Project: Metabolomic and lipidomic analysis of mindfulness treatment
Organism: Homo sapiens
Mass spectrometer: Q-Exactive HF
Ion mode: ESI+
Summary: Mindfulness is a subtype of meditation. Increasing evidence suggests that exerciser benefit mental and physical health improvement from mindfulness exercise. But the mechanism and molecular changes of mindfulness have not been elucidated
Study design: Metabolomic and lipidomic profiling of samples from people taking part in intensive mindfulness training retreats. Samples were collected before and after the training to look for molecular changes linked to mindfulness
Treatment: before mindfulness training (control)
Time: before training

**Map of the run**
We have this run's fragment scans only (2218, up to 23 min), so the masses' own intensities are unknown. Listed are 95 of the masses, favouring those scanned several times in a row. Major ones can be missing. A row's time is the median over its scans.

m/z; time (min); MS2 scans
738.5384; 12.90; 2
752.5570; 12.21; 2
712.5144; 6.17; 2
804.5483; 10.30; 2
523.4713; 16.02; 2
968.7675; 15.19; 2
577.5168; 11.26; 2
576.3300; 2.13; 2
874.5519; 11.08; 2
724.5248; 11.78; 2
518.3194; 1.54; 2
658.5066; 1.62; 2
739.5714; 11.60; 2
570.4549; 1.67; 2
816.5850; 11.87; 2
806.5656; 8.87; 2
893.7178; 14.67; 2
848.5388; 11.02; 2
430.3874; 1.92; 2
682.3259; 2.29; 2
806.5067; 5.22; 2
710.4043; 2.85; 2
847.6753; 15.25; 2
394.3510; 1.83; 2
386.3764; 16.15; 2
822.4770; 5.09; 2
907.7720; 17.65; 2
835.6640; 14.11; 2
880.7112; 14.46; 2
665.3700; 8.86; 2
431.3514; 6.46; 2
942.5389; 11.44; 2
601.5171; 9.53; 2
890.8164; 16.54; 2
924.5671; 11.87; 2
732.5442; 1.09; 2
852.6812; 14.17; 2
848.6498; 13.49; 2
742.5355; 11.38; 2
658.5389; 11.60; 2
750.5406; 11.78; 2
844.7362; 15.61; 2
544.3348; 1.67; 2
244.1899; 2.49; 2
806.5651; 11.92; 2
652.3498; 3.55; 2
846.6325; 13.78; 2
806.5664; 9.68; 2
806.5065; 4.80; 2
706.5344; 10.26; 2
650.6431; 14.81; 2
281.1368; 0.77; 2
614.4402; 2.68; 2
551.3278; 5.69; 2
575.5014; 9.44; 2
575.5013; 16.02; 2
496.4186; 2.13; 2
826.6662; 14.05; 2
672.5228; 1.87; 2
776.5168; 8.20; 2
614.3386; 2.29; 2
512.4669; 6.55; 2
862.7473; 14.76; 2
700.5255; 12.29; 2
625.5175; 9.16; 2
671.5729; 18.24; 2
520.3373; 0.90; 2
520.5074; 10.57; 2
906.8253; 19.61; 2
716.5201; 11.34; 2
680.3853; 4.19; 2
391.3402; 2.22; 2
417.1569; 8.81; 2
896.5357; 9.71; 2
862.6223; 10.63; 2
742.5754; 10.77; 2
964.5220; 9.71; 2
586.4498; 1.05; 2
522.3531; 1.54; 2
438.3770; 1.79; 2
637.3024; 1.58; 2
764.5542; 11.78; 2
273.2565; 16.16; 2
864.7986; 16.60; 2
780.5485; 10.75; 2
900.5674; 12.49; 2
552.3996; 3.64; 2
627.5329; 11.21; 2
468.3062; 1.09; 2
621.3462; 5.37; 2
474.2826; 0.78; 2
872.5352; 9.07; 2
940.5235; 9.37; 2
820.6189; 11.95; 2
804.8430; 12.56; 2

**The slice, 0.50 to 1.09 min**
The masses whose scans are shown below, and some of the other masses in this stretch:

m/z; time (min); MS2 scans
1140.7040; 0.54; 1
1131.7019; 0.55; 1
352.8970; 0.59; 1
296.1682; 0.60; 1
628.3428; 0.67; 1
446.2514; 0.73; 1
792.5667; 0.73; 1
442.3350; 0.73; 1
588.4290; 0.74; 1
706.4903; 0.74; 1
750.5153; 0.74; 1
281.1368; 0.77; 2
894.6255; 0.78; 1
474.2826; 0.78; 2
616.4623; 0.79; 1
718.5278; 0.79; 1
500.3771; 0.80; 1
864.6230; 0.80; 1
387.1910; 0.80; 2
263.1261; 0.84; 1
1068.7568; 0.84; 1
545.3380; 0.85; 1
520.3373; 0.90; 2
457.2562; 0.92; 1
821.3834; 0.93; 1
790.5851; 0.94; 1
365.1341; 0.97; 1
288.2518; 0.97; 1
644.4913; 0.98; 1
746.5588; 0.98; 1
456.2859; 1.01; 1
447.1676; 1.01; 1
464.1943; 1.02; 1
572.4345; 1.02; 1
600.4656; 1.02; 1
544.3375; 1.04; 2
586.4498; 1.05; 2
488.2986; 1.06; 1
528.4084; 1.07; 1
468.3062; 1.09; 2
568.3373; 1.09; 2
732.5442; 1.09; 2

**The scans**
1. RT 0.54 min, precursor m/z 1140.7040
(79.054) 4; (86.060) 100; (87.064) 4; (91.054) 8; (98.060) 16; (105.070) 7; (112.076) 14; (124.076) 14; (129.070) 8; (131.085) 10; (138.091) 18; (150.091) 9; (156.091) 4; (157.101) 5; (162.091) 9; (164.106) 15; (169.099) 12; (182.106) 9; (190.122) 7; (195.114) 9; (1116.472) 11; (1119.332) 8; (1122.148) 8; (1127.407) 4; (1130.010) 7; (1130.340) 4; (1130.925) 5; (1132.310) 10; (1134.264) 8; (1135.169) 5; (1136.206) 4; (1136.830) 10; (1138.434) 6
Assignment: Low-mass fragments fit 131.085 C10H11+, 124.076 C7H10NO+, 112.076 C6H10NO+, 98.060 C5H8NO+, 86.060 C4H8NO+.

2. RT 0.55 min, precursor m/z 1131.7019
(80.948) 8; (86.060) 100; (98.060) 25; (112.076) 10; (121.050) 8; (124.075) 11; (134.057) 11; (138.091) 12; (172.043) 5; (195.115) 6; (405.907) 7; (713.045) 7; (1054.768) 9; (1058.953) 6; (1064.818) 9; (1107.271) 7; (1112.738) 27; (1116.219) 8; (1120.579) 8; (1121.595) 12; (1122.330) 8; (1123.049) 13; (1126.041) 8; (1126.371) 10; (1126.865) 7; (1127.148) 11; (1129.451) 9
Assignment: Low-mass fragments fit 112.076 C6H10NO+, 86.060 C4H8NO+.

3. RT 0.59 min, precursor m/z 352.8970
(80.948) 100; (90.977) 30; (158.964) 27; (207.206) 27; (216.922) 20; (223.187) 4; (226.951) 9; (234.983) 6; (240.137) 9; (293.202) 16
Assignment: Likely inorganic or metal-containing ion.

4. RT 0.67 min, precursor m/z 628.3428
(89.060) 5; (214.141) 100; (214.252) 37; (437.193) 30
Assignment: Formula candidates: C33H51NNaO9+ 0.36.

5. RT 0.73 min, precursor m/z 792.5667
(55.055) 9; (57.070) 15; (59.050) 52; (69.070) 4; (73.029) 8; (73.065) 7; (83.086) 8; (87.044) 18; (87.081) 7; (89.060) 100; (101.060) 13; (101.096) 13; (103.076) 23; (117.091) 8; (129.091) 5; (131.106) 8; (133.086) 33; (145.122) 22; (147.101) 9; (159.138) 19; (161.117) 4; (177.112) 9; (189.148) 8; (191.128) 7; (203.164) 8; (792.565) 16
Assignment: Fragments: 89.060 C4H9O2+, 59.050 C3H7O+. Best ion formula, uncertain: C38H82NO15+.

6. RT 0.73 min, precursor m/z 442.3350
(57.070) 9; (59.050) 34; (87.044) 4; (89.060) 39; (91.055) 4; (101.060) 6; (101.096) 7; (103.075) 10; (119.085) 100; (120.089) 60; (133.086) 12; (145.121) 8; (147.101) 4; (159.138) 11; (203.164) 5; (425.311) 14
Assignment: Tentatively PPG (7), CC(O)COC(C)COC(C)COC(C)COC(C)COC(C)COC(C)CO (C21H44O8, [M+NH4]+).
Ranked candidates for C21H44O8 [M+NH4]+:
- PPG (7), CC(O)COC(C)COC(C)COC(C)COC(C)COC(C)COC(C)CO: 0.52
- other: 0.48

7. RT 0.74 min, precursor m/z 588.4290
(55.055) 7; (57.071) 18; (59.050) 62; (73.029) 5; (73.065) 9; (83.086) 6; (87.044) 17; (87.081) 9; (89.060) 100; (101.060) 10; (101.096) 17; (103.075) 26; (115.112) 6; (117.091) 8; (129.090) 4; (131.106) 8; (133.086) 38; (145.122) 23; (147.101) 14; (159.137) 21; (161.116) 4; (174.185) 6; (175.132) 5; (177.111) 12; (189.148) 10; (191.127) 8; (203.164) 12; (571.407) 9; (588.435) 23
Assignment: Fragments: 89.060 C4H9O2+, 59.050 C3H7O+. Ion C28H62NO11+, likely [M+NH4]+ of C28H58O11; structure open. Class: Organooxygen compounds.
Ranked candidates for C28H58O11 [M+NH4]+:
- CCCCOCCOCCOCCOCCOCCOCCOCCOCCOCCOCCOCCCC: 0.22
- other: 0.78

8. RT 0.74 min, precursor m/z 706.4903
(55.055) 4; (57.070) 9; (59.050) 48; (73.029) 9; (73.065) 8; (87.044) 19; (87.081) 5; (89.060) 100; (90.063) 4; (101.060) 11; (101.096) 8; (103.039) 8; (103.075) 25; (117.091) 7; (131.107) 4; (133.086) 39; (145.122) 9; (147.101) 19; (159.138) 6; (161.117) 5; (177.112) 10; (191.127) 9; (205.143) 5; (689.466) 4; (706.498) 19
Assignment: Fragment formulas: 133.086 C6H13O3+, 89.060 C4H9O2+, 59.050 C3H7O+. Best ion formula, uncertain: C33H72NO14+.
Ranked candidates for C33H68O14 [M+NH4]+:
- CCCCCCOCCOCCOCCOCCOCCOCCOCCOCCOCCOCCOCCOCCOCCOC (in silico): 0.12
- other: 0.88

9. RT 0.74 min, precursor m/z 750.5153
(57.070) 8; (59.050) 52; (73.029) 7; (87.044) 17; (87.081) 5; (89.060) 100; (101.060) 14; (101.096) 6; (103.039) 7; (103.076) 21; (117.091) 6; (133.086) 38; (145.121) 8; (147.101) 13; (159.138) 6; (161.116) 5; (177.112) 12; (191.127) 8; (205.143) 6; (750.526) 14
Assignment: Low-mass fragments fit 103.076 C5H11O2+, 101.060 C5H9O2+, 89.060 C4H9O2+, 87.044 C4H7O2+, 59.050 C3H7O+.

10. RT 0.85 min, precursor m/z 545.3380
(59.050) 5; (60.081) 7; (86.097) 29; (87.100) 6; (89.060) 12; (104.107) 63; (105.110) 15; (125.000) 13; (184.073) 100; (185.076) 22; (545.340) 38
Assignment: Low-mass fragments fit 104.107 C5H14NO+, 89.060 C4H9O2+, 86.097 C5H12N+, 60.081 C3H10N+, 59.050 C3H7O+.

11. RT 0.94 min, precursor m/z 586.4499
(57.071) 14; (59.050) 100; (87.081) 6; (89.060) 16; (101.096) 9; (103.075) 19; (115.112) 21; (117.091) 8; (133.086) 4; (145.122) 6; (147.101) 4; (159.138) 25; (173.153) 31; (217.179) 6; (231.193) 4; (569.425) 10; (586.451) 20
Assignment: Assigned product ions: 173.153 C10H21O2+, 159.138 C9H19O2+, 115.112 C7H15O+, 59.050 C3H7O+. Ion C29H64NO10+, likely [M+NH4]+ of C29H60O10; structure open.

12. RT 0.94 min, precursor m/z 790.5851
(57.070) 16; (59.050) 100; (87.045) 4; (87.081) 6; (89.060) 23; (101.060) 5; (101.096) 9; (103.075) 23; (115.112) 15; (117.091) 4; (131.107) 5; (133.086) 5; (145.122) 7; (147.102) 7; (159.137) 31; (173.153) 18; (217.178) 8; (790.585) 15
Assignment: Fragments: 159.137 C9H19O2+, 59.050 C3H7O+. Ion C39H84NO14+, likely [M+NH4]+ of C39H80O14; structure open. Class: Organooxygen compounds.

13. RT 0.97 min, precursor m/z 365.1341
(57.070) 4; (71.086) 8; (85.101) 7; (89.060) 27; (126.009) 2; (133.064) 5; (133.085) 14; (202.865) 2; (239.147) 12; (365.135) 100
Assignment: [M+Na]+ of C20H22O5; a weak lead is Di(propylene glycol) dibenzoate, CC(COCC(C)OC(=O)c1ccccc1)OC(=O)c1ccccc1 or something close to it. Another ion of the same compound would help confirm this.

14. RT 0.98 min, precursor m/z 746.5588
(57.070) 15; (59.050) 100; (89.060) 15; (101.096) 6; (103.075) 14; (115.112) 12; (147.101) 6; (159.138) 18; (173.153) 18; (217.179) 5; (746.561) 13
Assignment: Assigned ions: 159.138 C9H19O2+, 59.050 C3H7O+. Ion C37H80NO13+, likely [M+NH4]+ of C37H76O13; structure open. Class: Organooxygen compounds.

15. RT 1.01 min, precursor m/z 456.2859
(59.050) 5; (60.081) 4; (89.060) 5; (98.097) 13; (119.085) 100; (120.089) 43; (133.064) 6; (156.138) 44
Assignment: Low-mass fragments fit 119.085 C9H11+, 98.097 C6H12N+, 89.060 C4H9O2+.

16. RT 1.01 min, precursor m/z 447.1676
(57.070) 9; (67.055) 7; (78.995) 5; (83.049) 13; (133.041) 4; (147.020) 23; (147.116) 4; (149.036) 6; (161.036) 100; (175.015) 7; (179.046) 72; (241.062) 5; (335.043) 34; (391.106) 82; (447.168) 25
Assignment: Best ion formula, uncertain: C20H33O7P2+. Another ion of the same compound would help confirm this.

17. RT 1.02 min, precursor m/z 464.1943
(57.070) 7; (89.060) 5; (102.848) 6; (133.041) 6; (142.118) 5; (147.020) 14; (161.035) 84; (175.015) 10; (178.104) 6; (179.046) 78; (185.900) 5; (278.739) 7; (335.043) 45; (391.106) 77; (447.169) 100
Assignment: Assigned ions: 447.169 C20H33O7P2+, 391.106 C16H25O7P2+, 179.046 C6H12O4P+, 161.035 C6H10O3P+. Ion C20H36NO7P2+, likely [M+NH4]+ of C20H32O7P2; structure open.
Ranked candidates for C20H32O7P2 [M+NH4]+:
- CC(C)(C)c1ccc(OP2(=O)OCC3(COP(C)(=O)OC3)CO2)c(C(C)(C)C)c1 (in silico): 0.19
- other: 0.81

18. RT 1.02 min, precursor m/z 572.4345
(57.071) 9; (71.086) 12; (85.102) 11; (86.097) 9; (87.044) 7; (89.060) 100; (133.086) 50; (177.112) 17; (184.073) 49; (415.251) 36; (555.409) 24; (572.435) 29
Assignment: Neutral losses: NH3 to 555.409. Low-mass fragments fit 89.060 C4H9O2+, 86.097 C5H12N+, 85.102 C6H13+, 71.086 C5H11+, 57.071 C4H9+.

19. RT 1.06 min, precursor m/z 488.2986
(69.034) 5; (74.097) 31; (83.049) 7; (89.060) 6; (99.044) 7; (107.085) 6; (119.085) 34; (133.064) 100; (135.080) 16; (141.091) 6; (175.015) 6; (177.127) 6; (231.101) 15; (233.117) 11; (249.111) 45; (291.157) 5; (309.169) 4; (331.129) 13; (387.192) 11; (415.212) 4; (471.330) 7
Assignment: Low-mass fragments fit 119.085 C9H11+, 107.085 C8H11+, 99.044 C5H7O2+, 83.049 C5H7O+, 74.097 C4H12N+.

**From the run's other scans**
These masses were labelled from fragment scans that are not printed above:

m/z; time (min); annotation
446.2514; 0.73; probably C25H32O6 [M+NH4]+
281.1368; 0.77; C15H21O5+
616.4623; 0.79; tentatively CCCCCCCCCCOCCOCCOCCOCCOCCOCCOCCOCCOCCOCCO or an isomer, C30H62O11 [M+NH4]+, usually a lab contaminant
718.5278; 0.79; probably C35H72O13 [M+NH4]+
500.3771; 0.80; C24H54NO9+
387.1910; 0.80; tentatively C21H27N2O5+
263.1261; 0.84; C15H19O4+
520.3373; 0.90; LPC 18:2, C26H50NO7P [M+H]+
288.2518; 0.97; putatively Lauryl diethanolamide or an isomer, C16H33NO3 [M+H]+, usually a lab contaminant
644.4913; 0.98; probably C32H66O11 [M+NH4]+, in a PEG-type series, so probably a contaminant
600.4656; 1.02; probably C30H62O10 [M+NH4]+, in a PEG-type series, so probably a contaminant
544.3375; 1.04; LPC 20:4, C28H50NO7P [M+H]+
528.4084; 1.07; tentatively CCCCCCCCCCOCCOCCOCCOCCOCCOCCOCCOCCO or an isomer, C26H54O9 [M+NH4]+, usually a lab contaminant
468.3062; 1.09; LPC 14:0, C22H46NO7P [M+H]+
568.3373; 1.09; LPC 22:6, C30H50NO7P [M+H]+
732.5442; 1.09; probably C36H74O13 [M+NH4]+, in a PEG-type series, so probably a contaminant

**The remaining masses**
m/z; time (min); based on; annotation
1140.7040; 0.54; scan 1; unassigned
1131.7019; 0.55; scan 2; unassigned
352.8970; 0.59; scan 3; probably an inorganic or metal-containing ion
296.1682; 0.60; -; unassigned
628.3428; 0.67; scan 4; unassigned
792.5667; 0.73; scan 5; tentatively C38H82NO15+
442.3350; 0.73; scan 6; tentatively PPG (7), C21H44O8 [M+NH4]+, usually a lab contaminant
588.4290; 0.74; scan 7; probably C28H58O11 [M+NH4]+
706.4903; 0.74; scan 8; tentatively C33H72NO14+
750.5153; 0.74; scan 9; unassigned
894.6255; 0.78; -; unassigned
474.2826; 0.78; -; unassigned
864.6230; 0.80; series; likely an ethoxylated polymer, in a series 44.026 Da apart in neutral mass
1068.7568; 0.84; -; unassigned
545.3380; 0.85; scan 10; unassigned
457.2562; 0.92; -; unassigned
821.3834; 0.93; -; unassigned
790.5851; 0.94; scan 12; probably C39H80O14 [M+NH4]+
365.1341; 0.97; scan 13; tentatively Di(propylene glycol) dibenzoate or an isomer, C20H22O5 [M+Na]+, usually a lab contaminant
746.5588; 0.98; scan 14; probably C37H76O13 [M+NH4]+
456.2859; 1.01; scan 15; unassigned
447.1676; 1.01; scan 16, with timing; probably [M+H]+ of the molecule that gives 464.1943 (C20H32O7P2)
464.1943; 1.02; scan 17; probably C20H32O7P2 [M+NH4]+
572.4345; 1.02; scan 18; unassigned
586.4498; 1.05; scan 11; probably C29H60O10 [M+NH4]+
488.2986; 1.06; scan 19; unassigned

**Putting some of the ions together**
- At 1.02 min, 2 masses probably come from one molecule, C20H32O7P2: 464.1943 [M+NH4]+ and 447.1676 [M+H]+.